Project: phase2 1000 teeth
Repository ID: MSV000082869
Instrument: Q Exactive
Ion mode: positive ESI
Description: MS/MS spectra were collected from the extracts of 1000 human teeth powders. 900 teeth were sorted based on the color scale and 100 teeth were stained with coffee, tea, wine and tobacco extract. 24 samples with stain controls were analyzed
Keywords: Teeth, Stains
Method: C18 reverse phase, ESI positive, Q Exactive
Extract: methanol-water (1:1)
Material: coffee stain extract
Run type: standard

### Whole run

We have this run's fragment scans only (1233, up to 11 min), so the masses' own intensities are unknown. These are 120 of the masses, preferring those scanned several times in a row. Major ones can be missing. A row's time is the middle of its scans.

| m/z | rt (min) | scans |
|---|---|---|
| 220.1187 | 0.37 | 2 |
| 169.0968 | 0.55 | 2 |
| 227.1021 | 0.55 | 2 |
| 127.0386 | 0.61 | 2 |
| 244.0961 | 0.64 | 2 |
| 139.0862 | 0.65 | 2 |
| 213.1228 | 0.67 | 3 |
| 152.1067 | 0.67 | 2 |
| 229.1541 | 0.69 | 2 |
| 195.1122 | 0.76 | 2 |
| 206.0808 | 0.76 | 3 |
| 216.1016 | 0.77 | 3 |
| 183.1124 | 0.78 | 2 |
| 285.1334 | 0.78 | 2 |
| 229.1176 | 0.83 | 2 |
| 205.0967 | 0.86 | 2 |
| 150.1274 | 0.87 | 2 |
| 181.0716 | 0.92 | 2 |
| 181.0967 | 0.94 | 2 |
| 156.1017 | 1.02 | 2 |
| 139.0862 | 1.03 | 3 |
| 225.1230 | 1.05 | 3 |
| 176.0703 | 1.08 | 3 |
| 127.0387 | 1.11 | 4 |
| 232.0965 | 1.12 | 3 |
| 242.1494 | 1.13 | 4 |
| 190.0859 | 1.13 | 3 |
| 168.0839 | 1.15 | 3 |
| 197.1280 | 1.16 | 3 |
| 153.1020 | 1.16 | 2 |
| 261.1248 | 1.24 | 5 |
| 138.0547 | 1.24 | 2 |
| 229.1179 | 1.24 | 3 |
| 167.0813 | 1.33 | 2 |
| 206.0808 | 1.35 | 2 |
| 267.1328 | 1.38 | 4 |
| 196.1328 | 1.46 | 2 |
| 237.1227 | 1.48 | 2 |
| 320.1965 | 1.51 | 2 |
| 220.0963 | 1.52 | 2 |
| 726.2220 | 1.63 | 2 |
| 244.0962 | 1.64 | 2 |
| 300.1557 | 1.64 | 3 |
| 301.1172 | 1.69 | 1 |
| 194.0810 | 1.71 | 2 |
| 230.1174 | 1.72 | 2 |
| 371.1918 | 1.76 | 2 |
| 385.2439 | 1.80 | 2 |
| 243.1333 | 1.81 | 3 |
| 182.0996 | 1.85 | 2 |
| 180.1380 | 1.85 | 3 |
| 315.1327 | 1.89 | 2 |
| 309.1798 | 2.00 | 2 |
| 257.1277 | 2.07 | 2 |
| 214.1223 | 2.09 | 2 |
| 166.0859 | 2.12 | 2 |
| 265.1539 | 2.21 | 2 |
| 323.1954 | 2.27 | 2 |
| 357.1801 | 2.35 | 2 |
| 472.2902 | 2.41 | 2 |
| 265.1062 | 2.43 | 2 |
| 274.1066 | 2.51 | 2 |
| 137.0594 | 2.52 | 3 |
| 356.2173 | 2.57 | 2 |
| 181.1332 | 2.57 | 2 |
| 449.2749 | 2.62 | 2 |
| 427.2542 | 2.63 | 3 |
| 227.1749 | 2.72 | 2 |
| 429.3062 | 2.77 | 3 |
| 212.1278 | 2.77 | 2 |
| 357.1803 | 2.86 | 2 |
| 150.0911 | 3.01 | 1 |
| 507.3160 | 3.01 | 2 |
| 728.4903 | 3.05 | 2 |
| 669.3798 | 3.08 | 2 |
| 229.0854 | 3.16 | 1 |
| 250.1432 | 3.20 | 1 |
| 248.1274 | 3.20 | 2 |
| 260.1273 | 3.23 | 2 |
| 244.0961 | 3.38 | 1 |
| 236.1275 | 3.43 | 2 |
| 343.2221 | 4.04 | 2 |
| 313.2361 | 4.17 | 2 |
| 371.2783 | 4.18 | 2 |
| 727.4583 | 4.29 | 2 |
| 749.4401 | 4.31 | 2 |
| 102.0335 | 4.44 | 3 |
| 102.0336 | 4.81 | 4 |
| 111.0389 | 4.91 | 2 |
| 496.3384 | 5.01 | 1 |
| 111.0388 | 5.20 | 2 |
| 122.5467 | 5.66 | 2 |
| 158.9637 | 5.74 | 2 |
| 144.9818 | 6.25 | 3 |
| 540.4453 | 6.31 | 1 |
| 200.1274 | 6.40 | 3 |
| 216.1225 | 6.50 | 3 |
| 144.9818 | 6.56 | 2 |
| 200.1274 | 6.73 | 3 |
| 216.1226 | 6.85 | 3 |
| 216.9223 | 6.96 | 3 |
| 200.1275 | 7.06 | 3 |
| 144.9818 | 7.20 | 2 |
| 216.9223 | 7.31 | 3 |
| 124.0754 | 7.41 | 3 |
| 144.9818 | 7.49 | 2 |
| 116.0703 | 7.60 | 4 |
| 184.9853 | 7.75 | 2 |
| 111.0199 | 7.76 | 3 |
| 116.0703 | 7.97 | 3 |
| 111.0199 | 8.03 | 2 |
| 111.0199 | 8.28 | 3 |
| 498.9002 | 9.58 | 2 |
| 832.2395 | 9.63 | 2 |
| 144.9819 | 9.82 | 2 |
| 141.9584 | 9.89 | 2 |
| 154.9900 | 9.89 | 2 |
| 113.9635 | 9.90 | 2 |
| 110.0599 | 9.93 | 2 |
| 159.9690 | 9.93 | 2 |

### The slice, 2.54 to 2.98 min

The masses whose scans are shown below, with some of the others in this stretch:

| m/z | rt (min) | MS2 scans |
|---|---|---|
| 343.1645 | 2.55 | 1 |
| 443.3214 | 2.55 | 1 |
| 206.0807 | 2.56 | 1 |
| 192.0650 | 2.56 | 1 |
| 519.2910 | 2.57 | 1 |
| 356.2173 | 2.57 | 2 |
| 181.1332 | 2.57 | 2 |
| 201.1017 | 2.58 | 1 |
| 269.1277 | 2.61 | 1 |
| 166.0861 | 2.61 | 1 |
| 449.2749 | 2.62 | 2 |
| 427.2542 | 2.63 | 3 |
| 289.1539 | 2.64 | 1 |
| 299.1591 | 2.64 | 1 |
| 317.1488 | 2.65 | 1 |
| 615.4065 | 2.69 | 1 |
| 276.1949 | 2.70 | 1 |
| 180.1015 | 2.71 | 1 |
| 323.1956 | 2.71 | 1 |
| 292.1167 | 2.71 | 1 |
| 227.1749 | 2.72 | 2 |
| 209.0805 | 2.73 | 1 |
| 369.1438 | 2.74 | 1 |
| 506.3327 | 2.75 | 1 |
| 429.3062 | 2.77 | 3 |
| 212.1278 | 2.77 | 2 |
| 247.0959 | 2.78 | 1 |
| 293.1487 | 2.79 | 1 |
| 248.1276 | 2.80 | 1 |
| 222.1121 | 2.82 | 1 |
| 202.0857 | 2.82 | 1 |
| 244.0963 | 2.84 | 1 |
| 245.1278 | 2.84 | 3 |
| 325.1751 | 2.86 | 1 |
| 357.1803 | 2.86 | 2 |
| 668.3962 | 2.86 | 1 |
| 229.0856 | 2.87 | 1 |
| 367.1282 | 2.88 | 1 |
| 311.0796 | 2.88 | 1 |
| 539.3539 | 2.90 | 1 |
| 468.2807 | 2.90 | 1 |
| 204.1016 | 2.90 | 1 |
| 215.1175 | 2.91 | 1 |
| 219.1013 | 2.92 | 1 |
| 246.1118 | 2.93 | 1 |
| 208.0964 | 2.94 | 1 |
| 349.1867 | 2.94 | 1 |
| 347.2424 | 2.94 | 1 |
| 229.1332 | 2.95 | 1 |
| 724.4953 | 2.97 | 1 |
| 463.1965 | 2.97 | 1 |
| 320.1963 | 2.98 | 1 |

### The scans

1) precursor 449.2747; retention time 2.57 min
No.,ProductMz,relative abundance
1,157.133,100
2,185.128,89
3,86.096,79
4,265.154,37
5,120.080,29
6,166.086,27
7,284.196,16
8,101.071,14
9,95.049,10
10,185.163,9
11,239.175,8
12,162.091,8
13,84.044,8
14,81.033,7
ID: C23H37N4O5+; most likely C23H36N4O5 as [M+H]+. No structure assigned. Estimated probability 0.97. Class: Polypeptides.
Assigned peaks:
81.033 = C5H5O+
84.044 = C4H6NO+
86.096 = C5H12N+
95.049 = C6H7O+
101.071 = C4H9N2O+
120.080 = C8H10N+
157.133 = C8H17N2O+
162.091 = C10H12NO+
166.086 = C9H12NO2+
185.128 = C9H17N2O2+
239.175 = C13H23N2O2+
265.154 = C14H21N2O3+
284.196 = C14H26N3O3+

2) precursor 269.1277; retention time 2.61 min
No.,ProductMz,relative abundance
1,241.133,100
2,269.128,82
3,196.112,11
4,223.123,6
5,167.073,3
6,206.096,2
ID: C16H17N2O2+; most likely C16H16N2O2 as [M+H]+. No structure assigned. Estimated probability 0.96.
Assigned peaks:
196.112 = C14H14N+ (C2H3NO2 lost)
223.123 = C15H15N2+ (CH2O2 lost)
241.133 = C15H17N2O+ (CO lost)
269.128 = precursor
Candidates for C16H16N2O2 [M+H]+, with the chance of each:
1-butyl-9H-pyrido[3,4-b]indole-3-carboxylic acid, CCCCc1nc(C(=O)O)cc2c1[nH]c1ccccc12: 35%
CC(C)Cc1nc(C(=O)O)cc2c1[nH]c1ccccc12 (in silico): 12%
none of these: 53%

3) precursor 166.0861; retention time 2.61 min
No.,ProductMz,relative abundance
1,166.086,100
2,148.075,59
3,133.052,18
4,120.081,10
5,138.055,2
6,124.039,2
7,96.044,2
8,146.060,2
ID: Composition C9H12NO2+; not identified further. Estimated probability 1.00.
Assigned peaks:
120.081 = C8H10N+ (CH2O2 lost)
133.052 = C8H7NO+•
148.075 = C9H10NO+ (H2O lost)
166.086 = precursor

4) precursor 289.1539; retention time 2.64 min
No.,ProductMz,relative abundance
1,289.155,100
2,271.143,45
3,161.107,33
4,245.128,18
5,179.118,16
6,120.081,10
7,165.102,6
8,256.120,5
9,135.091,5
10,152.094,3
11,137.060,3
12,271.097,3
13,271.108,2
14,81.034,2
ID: C16H21N2O3+; most likely C16H20N2O3 as [M+H]+. No structure assigned. Estimated probability 0.83.
Assigned peaks:
81.034 = C5H5O+
120.081 = C8H10N+
135.091 = C8H11N2+
137.060 = C8H9O2+
161.107 = C10H13N2+
165.102 = C9H13N2O+
179.118 = C10H15N2O+
245.128 = C14H17N2O2+ (C2H4O lost)
256.120 = C15H16N2O2+•
271.143 = C16H19N2O2+ (H2O lost)
289.155 = precursor

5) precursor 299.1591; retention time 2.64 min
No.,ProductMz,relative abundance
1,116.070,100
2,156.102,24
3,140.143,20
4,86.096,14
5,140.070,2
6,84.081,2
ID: C14H23N2O5+; most likely C14H22N2O5 as [M+H]+. No structure assigned. Estimated probability 0.97.
Assigned peaks:
86.096 = C5H12N+
116.070 = C5H10NO2+
140.143 = C9H18N+
156.102 = C8H14NO2+
Candidates for C14H22N2O5 [M+H]+, with the chance of each:
CCC(C)C(NC(=O)C1CO1)C(=O)N1CCCC1C(=O)O: 13%
CC(C)CC(NC(=O)C1CO1)C(=O)N1CCCC1C(=O)O (in silico): 3%
none of these: 84%

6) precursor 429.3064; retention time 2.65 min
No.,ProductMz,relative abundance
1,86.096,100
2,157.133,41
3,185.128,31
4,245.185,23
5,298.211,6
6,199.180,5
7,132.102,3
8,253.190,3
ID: C21H41N4O5+; most likely C21H40N4O5 as [M+H]+. No structure assigned. Estimated probability 0.98. Class: Polypeptides.
Assigned peaks:
86.096 = C5H12N+
157.133 = C8H17N2O+
185.128 = C9H17N2O2+
199.180 = C11H23N2O+
245.185 = C12H25N2O3+
298.211 = C15H28N3O3+

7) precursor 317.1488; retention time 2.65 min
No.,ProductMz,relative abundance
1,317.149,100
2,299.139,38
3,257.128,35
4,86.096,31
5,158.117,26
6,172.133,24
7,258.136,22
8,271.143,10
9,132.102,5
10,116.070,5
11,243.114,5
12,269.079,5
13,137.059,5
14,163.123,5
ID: Composition C17H21N2O4+; not identified further. Estimated probability 0.95.
Assigned peaks:
86.096 = C5H12N+
116.070 = C5H10NO2+
132.102 = C6H14NO2+
137.059 = C8H9O2+
158.117 = C8H16NO2+
163.123 = C10H15N2+
257.128 = C15H17N2O2+ (C2H4O2 lost)
258.136 = C15H18N2O2+•
271.143 = C16H19N2O2+ (CH2O2 lost)
299.139 = C17H19N2O3+ (H2O lost)
317.149 = precursor

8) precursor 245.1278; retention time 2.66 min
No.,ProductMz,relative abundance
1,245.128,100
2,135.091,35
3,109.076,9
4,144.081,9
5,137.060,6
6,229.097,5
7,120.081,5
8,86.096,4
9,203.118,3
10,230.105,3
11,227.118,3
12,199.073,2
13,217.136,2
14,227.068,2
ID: Composition C14H17N2O2+; not identified further. Estimated probability 0.98.
Assigned peaks:
86.096 = C5H12N+
109.076 = C6H9N2+
120.081 = C8H10N+
135.091 = C8H11N2+
137.060 = C8H9O2+
144.081 = C10H10N+
203.118 = C12H15N2O+ (C2H2O lost)
227.118 = C14H15N2O+ (H2O lost)
229.097 = C13H13N2O2+ (CH4 lost)
245.128 = precursor

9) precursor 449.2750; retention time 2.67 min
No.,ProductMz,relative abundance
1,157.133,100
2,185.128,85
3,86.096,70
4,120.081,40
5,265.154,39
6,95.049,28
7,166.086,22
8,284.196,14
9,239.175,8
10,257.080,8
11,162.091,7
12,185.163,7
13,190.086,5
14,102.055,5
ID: C23H37N4O5+; most likely C23H36N4O5 as [M+H]+. No structure assigned. Estimated probability 0.97. Class: Polypeptides.
Assigned peaks:
86.096 = C5H12N+
95.049 = C6H7O+
102.055 = C4H8NO2+
120.081 = C8H10N+
157.133 = C8H17N2O+
162.091 = C10H12NO+
166.086 = C9H12NO2+
185.128 = C9H17N2O2+
185.163 = C10H21N2O+
190.086 = C11H12NO2+
239.175 = C13H23N2O2+
265.154 = C14H21N2O3+
284.196 = C14H26N3O3+

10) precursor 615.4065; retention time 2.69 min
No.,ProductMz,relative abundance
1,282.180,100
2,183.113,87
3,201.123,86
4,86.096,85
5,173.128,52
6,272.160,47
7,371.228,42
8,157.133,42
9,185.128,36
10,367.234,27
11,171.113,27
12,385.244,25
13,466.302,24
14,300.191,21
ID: C29H55N6O8+; most likely C29H54N6O8 as [M+H]+. No structure assigned. Estimated probability 0.99.
Assigned peaks:
86.096 = C5H12N+
157.133 = C8H17N2O+
171.113 = C8H15N2O2+
173.128 = C8H17N2O2+
183.113 = C9H15N2O2+
185.128 = C9H17N2O2+
201.123 = C9H17N2O3+
272.160 = C12H22N3O4+
282.180 = C14H24N3O3+
300.191 = C14H26N3O4+
367.234 = C18H31N4O4+
371.228 = C17H31N4O5+
385.244 = C18H33N4O5+
466.302 = C23H40N5O5+

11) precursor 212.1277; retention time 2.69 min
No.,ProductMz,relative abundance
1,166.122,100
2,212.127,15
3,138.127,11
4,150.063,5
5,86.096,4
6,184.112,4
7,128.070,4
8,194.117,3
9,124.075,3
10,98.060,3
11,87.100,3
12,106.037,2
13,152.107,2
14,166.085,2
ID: C11H18NO3+; most likely C11H17NO3 as [M+H]+. No structure assigned. Estimated probability 0.94. Class: Carboxylic acids and derivatives.
Assigned peaks:
86.096 = C5H12N+
138.127 = C9H16N+ (C2H2O3 lost)
166.122 = C10H16NO+ (CH2O2 lost)
212.127 = precursor

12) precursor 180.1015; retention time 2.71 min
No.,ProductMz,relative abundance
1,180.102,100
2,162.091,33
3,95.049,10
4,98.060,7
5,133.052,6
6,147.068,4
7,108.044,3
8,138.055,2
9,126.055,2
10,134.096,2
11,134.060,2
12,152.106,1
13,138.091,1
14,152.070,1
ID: C10H14NO2+; most likely C10H13NO2 as [M+H]+. No structure assigned. Estimated probability 0.86.
Assigned peaks:
95.049 = C6H7O+ (C4H7NO lost)
98.060 = C5H8NO+ (C5H6O lost)
108.044 = C6H6NO+ (C4H8O lost)
126.055 = C6H8NO2+ (C4H6 lost)
133.052 = C8H7NO+•
134.060 = C8H8NO+ (C2H6O lost)
134.096 = C9H12N+ (CH2O2 lost)
138.055 = C7H8NO2+ (C3H6 lost)
138.091 = C8H12NO+ (C2H2O lost)
147.068 = C9H9NO+•
152.070 = C8H10NO2+ (C2H4 lost)
152.106 = C9H14NO+ (CO lost)
162.091 = C10H12NO+ (H2O lost)
180.102 = precursor

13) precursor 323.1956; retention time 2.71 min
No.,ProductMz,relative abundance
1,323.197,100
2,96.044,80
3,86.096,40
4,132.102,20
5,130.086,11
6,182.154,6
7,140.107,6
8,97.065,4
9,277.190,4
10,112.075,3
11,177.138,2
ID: Composition C17H27N2O4+; not identified further. Estimated probability 0.98.
Assigned peaks:
86.096 = C5H12N+
96.044 = C5H6NO+
97.065 = C6H9O+
130.086 = C6H12NO2+
132.102 = C6H14NO2+
140.107 = C8H14NO+
182.154 = C11H20NO+
277.190 = C16H25N2O2+ (CH2O2 lost)
323.197 = precursor

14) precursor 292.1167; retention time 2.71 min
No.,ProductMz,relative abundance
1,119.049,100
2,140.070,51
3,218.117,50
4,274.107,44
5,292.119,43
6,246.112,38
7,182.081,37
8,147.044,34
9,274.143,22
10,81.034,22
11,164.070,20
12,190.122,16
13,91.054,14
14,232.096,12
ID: Composition C15H18NO5+; not identified further. Estimated probability 0.99.
Assigned peaks:
81.034 = C5H5O+
91.054 = C7H7+
119.049 = C8H7O+
140.070 = C7H10NO2+
147.044 = C9H7O2+
164.070 = C9H10NO2+
182.081 = C9H12NO3+
190.122 = C12H16NO+
218.117 = C13H16NO2+ (C2H2O3 lost)
232.096 = C13H14NO3+ (C2H4O2 lost)
246.112 = C14H16NO3+ (CH2O2 lost)
274.107 = C15H16NO4+ (H2O lost)
292.119 = precursor

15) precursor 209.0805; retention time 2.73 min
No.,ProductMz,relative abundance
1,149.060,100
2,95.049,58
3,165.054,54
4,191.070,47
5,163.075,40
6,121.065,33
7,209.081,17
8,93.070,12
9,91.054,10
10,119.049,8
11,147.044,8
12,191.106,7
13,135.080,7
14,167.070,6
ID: Composition C11H13O4+; not identified further. Estimated probability 1.00.
Assigned peaks:
91.054 = C7H7+
93.070 = C7H9+
95.049 = C6H7O+
119.049 = C8H7O+ (C3H6O3 lost)
121.065 = C8H9O+ (C3H4O3 lost)
135.080 = C9H11O+ (C2H2O3 lost)
147.044 = C9H7O2+ (C2H6O2 lost)
149.060 = C9H9O2+ (C2H4O2 lost)
163.075 = C10H11O2+ (CH2O2 lost)
165.054 = C9H9O3+ (C2H4O lost)
167.070 = C9H11O3+ (C2H2O lost)
191.070 = C11H11O3+ (H2O lost)
209.081 = precursor

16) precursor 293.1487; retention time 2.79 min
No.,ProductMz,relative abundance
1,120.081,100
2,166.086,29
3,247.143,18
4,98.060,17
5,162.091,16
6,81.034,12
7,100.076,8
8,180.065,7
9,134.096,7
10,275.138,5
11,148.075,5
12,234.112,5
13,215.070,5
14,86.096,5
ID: C15H21N2O4+; most likely C15H20N2O4 as [M+H]+. No structure assigned. Estimated probability 0.98. Class: Carboxylic acids and derivatives.
Assigned peaks:
81.034 = C5H5O+
86.096 = C5H12N+
98.060 = C5H8NO+
100.076 = C5H10NO+
120.081 = C8H10N+
134.096 = C9H12N+
148.075 = C9H10NO+
162.091 = C10H12NO+
166.086 = C9H12NO2+
180.065 = C9H10NO3+
215.070 = C13H11O3+
234.112 = C13H16NO3+ (C2H5NO lost)
247.143 = C14H19N2O2+ (CH2O2 lost)
275.138 = C15H19N2O3+ (H2O lost)

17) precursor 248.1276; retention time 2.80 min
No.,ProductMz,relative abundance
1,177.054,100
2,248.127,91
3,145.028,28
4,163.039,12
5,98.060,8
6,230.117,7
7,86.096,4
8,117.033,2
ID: Composition C14H18NO3+; not identified further. Estimated probability 1.00. Class: Cinnamic acids and derivatives.
Assigned peaks:
98.060 = C5H8NO+
145.028 = C9H5O2+
163.039 = C9H7O3+ (C5H11N lost)
177.054 = C10H9O3+ (C4H9N lost)
230.117 = C14H16NO2+ (H2O lost)
248.127 = precursor

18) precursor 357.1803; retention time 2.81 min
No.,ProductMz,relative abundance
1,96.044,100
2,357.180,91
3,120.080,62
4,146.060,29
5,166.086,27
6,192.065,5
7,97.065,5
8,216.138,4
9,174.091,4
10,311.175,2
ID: C20H25N2O4+; most likely C20H24N2O4 as [M+H]+. No structure assigned. Estimated probability 0.86.
Assigned peaks:
96.044 = C5H6NO+
97.065 = C6H9O+
120.080 = C8H10N+
146.060 = C9H8NO+
166.086 = C9H12NO2+
192.065 = C10H10NO3+
357.180 = precursor

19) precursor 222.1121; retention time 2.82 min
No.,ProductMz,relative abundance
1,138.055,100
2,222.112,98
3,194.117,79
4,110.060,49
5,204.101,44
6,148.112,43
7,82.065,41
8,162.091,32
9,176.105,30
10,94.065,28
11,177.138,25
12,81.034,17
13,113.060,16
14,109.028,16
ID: C12H16NO3+; most likely C12H15NO3 as [M+H]+. No structure assigned. Estimated probability 0.77.
Assigned peaks:
81.034 = C5H5O+
82.065 = C5H8N+
94.065 = C6H8N+
109.028 = C6H5O2+
110.060 = C6H8NO+
113.060 = C6H9O2+
138.055 = C7H8NO2+ (C5H8O lost)
148.112 = C10H14N+ (C2H2O3 lost)
162.091 = C10H12NO+ (C2H4O2 lost)
194.117 = C11H16NO2+ (CO lost)
204.101 = C12H14NO2+ (H2O lost)
222.112 = precursor
Candidates for C12H15NO3 [M+H]+, with the chance of each:
CCC(C)C1C(=O)OCc2ccc(C=O)n21: 42%
Cc1ccc(C=O)n1C1C(=O)OC(C)C1C (in silico): 3%
none of these: 55%

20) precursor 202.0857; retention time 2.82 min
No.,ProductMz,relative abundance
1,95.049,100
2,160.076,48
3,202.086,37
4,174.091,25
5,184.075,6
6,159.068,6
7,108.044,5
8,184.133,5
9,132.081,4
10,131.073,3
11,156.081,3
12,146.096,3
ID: Composition C12H12NO2+; not identified further. Estimated probability 0.99.
Assigned peaks:
95.049 = C6H7O+
108.044 = C6H6NO+ (C6H6O lost)
132.081 = C9H10N+ (C3H2O2 lost)
160.076 = C10H10NO+ (C2H2O lost)
174.091 = C11H12NO+ (CO lost)
184.075 = C12H10NO+ (H2O lost)
202.086 = precursor

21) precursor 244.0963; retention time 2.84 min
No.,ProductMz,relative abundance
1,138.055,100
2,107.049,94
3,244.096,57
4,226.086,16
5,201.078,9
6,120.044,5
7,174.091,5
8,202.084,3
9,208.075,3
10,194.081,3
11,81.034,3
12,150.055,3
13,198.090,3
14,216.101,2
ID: C14H14NO3+; most likely C14H13NO3 as [M+H]+. No structure assigned. Estimated probability 0.98. Class: Benzene and substituted derivatives.
Assigned peaks:
107.049 = C7H7O+
120.044 = C7H6NO+
138.055 = C7H8NO2+
174.091 = C11H12NO+ (C3H2O2 lost)
226.086 = C14H12NO2+ (H2O lost)
244.096 = precursor

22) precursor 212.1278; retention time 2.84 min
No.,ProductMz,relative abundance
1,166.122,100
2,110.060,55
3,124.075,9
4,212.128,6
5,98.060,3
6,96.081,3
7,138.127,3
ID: C11H18NO3+; most likely C11H17NO3 as [M+H]+. No structure assigned. Estimated probability 0.87. Class: Carboxylic acids and derivatives.
Assigned peaks:
110.060 = C6H8NO+
124.075 = C7H10NO+ (C4H8O2 lost)
166.122 = C10H16NO+ (CH2O2 lost)
212.128 = precursor
Candidates for C11H17NO3 [M+H]+, with the chance of each:
4-methyl-2-(pent-4-ynoylamino)pentanoic acid, C#CCCC(=O)NC(CC(C)C)C(=O)O: 41%
none of these: 59%

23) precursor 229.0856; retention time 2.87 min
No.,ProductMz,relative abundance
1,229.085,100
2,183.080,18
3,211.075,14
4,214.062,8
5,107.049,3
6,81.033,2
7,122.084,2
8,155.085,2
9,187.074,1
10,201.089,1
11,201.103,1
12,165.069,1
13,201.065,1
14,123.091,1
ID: C14H13O3+; most likely C14H12O3 as [M+H]+. No structure assigned. Estimated probability 0.84.
Assigned peaks:
81.033 = C5H5O+
107.049 = C7H7O+
155.085 = C12H11+ (C2H2O3 lost)
165.069 = C13H9+ (CH2O2 + H2O lost)
183.080 = C13H11O+ (CH2O2 lost)
187.074 = C12H11O2+ (C2H2O lost)
211.075 = C14H11O2+ (H2O lost)
214.062 = C13H10O3+•
229.085 = precursor

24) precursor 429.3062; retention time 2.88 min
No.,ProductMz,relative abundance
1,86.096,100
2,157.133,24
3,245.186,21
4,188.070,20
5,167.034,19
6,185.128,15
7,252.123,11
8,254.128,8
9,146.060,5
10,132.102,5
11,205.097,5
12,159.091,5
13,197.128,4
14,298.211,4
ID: C21H41N4O5+; most likely C21H40N4O5 as [M+H]+. No structure assigned. Estimated probability 0.91. Class: Polypeptides.
Assigned peaks:
86.096 = C5H12N+
132.102 = C6H14NO2+
146.060 = C9H8NO+
157.133 = C8H17N2O+
159.091 = C10H11N2+
167.034 = C8H7O4+
185.128 = C9H17N2O2+
188.070 = C11H10NO2+
197.128 = C10H17N2O2+
205.097 = C11H13N2O2+
245.186 = C12H25N2O3+
298.211 = C15H28N3O3+
Candidates for C21H40N4O5 [M+H]+, with the chance of each:
CC(C)CC(NC(=O)C(CC(C)C)NC(=O)C(CC(C)C)NC(=O)C(C)N)C(=O)O (in silico): 9%
CCC(C)C(NC(=O)C(CC(C)C)NC(=O)C(CC(C)C)NC(=O)C(C)N)C(=O)O (in silico): 3%
none of these: 88%

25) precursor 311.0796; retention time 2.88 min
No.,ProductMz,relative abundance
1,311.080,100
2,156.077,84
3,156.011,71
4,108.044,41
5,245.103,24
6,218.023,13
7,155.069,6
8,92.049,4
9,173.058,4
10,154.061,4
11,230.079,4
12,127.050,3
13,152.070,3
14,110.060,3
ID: [M+H]+ of Sulfadimethoxine (C12H14N4O4S); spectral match. COc1cc(NS(=O)(=O)c2ccc(N)cc2)nc(OC)n1.
Assigned peaks:
92.049 = C6H6N+ from *c1ccc(N)cc1
108.044 = C6H6NO+
110.060 = C6H8NO+
127.050 = C5H7N2O2+
154.061 = C6H8N3O2+ from *Nc1cc(OC)nc(OC)n1
156.011 = C6H6NO2S+ from *S(=O)(=O)c1ccc(N)cc1
156.077 = C6H10N3O2+ from *Nc1cc(OC)nc(OC)n1
218.023 = C6H8N3O4S+ from *S(=O)(=O)Nc1cc(OC)nc(OC)n1
245.103 = C12H13N4O2+ (H2O2S lost)
311.080 = precursor

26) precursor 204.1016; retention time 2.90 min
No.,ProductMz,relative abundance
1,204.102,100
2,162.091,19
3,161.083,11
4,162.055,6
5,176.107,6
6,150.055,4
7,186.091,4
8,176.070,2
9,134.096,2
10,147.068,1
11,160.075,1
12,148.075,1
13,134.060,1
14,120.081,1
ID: Composition C12H14NO2+; not identified further. Estimated probability 0.97.
Assigned peaks:
120.081 = C8H10N+ (C4H4O2 lost)
134.060 = C8H8NO+ (C4H6O lost)
134.096 = C9H12N+ (C3H2O2 lost)
148.075 = C9H10NO+ (C3H4O lost)
150.055 = C8H8NO2+ (C4H6 lost)
160.075 = C10H10NO+ (C2H4O lost)
161.083 = C10H11NO+•
162.055 = C9H8NO2+ (C3H6 lost)
162.091 = C10H12NO+ (C2H2O lost)
176.070 = C10H10NO2+ (C2H4 lost)
176.107 = C11H14NO+ (CO lost)
186.091 = C12H12NO+ (H2O lost)
204.102 = precursor

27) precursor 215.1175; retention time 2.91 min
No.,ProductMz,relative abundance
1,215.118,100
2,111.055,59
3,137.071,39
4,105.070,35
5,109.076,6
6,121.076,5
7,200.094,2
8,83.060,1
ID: Composition C13H15N2O+; not identified further. Estimated probability 0.99.
Assigned peaks:
105.070 = C8H9+
109.076 = C6H9N2+
111.055 = C5H7N2O+
121.076 = C7H9N2+ (C6H6O lost)
137.071 = C7H9N2O+ (C6H6 lost)
215.118 = precursor

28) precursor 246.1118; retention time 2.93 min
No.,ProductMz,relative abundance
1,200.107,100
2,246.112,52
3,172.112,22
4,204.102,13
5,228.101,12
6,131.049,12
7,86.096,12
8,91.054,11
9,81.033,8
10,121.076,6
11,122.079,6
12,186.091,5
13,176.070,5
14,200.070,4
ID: Composition C14H16NO3+; not identified further. Estimated probability 0.99.
Assigned peaks:
81.033 = C5H5O+
91.054 = C7H7+
131.049 = C9H7O+
172.112 = C12H14N+ (C2H2O3 lost)
176.070 = C10H10NO2+ (C4H6O lost)
186.091 = C12H12NO+ (C2H4O2 lost)
200.107 = C13H14NO+ (CH2O2 lost)
204.102 = C12H14NO2+ (C2H2O lost)
228.101 = C14H14NO2+ (H2O lost)
246.112 = precursor

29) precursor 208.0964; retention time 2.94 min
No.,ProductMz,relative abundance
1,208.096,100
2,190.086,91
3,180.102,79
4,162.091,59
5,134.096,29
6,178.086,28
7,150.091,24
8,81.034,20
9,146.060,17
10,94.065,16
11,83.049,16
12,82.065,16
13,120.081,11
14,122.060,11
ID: Composition C11H14NO3+; not identified further. Estimated probability 1.00.
Assigned peaks:
81.034 = C5H5O+
82.065 = C5H8N+
83.049 = C5H7O+
94.065 = C6H8N+
120.081 = C8H10N+ (C3H4O3 lost)
122.060 = C7H8NO+ (C4H6O2 lost)
134.096 = C9H12N+ (C2H2O3 lost)
146.060 = C9H8NO+ (C2H6O2 lost)
150.091 = C9H12NO+ (C2H2O2 lost)
162.091 = C10H12NO+ (CH2O2 lost)
178.086 = C10H12NO2+ (CH2O lost)
180.102 = C10H14NO2+ (CO lost)
190.086 = C11H12NO2+ (H2O lost)
208.096 = precursor

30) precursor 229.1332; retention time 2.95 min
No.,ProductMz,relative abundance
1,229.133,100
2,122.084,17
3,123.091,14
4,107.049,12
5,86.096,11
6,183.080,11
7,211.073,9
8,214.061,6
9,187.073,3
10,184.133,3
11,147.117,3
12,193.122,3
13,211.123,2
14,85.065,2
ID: C14H17N2O+; most likely C14H16N2O as [M+H]+. No structure assigned. Estimated probability 0.90.
Assigned peaks:
85.065 = C5H9O+
86.096 = C5H12N+
107.049 = C7H7O+
122.084 = C7H10N2+•
123.091 = C7H11N2+
147.117 = C11H15+ (C3H2N2O lost)
183.080 = C13H11O+ (CH6N2 lost)
211.123 = C14H15N2+ (H2O lost)
229.133 = precursor

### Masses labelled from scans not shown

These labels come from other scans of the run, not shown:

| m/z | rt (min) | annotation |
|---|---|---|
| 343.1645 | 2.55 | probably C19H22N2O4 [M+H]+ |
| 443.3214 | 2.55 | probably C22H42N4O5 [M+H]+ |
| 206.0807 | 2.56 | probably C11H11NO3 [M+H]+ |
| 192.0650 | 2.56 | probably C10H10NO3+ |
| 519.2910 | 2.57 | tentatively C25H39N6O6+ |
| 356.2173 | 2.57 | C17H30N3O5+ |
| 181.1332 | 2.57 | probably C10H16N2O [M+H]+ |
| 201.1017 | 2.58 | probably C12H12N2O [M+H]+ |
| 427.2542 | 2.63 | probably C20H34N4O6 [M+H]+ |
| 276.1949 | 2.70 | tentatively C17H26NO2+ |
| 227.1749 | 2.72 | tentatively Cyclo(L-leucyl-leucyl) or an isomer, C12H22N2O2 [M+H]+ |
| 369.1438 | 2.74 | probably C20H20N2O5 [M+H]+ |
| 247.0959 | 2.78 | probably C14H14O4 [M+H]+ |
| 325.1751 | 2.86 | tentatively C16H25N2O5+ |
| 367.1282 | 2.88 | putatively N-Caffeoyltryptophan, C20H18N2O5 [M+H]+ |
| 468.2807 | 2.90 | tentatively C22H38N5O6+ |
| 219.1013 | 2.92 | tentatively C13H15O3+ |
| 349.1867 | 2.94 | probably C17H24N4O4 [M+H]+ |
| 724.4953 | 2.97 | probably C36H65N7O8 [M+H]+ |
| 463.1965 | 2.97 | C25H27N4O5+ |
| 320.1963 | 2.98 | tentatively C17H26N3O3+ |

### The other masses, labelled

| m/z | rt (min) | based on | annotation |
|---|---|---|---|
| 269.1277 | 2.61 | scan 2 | probably C16H16N2O2 [M+H]+ |
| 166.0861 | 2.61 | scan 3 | C9H12NO2+ |
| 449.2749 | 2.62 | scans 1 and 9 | probably C23H36N4O5 [M+H]+ |
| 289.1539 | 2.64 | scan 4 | probably C16H20N2O3 [M+H]+ |
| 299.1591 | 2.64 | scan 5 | probably C14H22N2O5 [M+H]+ |
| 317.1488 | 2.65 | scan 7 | C17H21N2O4+ |
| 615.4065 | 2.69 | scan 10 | probably C29H54N6O8 [M+H]+ |
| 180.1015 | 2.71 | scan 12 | probably C10H13NO2 [M+H]+ |
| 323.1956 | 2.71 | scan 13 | C17H27N2O4+ |
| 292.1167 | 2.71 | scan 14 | C15H18NO5+ |
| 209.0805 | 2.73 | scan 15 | C11H13O4+ |
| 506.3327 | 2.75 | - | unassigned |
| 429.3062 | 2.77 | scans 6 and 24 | probably C21H40N4O5 [M+H]+ |
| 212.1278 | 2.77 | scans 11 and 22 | probably C11H17NO3 [M+H]+ |
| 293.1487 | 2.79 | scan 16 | probably C15H20N2O4 [M+H]+ |
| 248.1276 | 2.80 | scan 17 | C14H18NO3+ |
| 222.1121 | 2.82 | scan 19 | probably C12H15NO3 [M+H]+ |
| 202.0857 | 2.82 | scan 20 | C12H12NO2+ |
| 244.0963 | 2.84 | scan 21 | probably C14H13NO3 [M+H]+ |
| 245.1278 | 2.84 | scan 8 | C14H17N2O2+ |
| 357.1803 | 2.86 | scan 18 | probably C20H24N2O4 [M+H]+ |
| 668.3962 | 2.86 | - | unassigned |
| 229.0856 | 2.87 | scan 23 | probably C14H12O3 [M+H]+ |
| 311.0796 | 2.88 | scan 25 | putatively Sulfadimethoxine, C12H14N4O4S [M+H]+, often an added standard |
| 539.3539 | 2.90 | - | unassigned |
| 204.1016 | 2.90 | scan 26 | C12H14NO2+ |
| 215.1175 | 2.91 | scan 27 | C13H15N2O+ |
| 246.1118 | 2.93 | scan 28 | C14H16NO3+ |
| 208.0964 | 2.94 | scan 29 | C11H14NO3+ |
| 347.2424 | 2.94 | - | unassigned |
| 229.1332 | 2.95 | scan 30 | probably C14H16N2O [M+H]+ |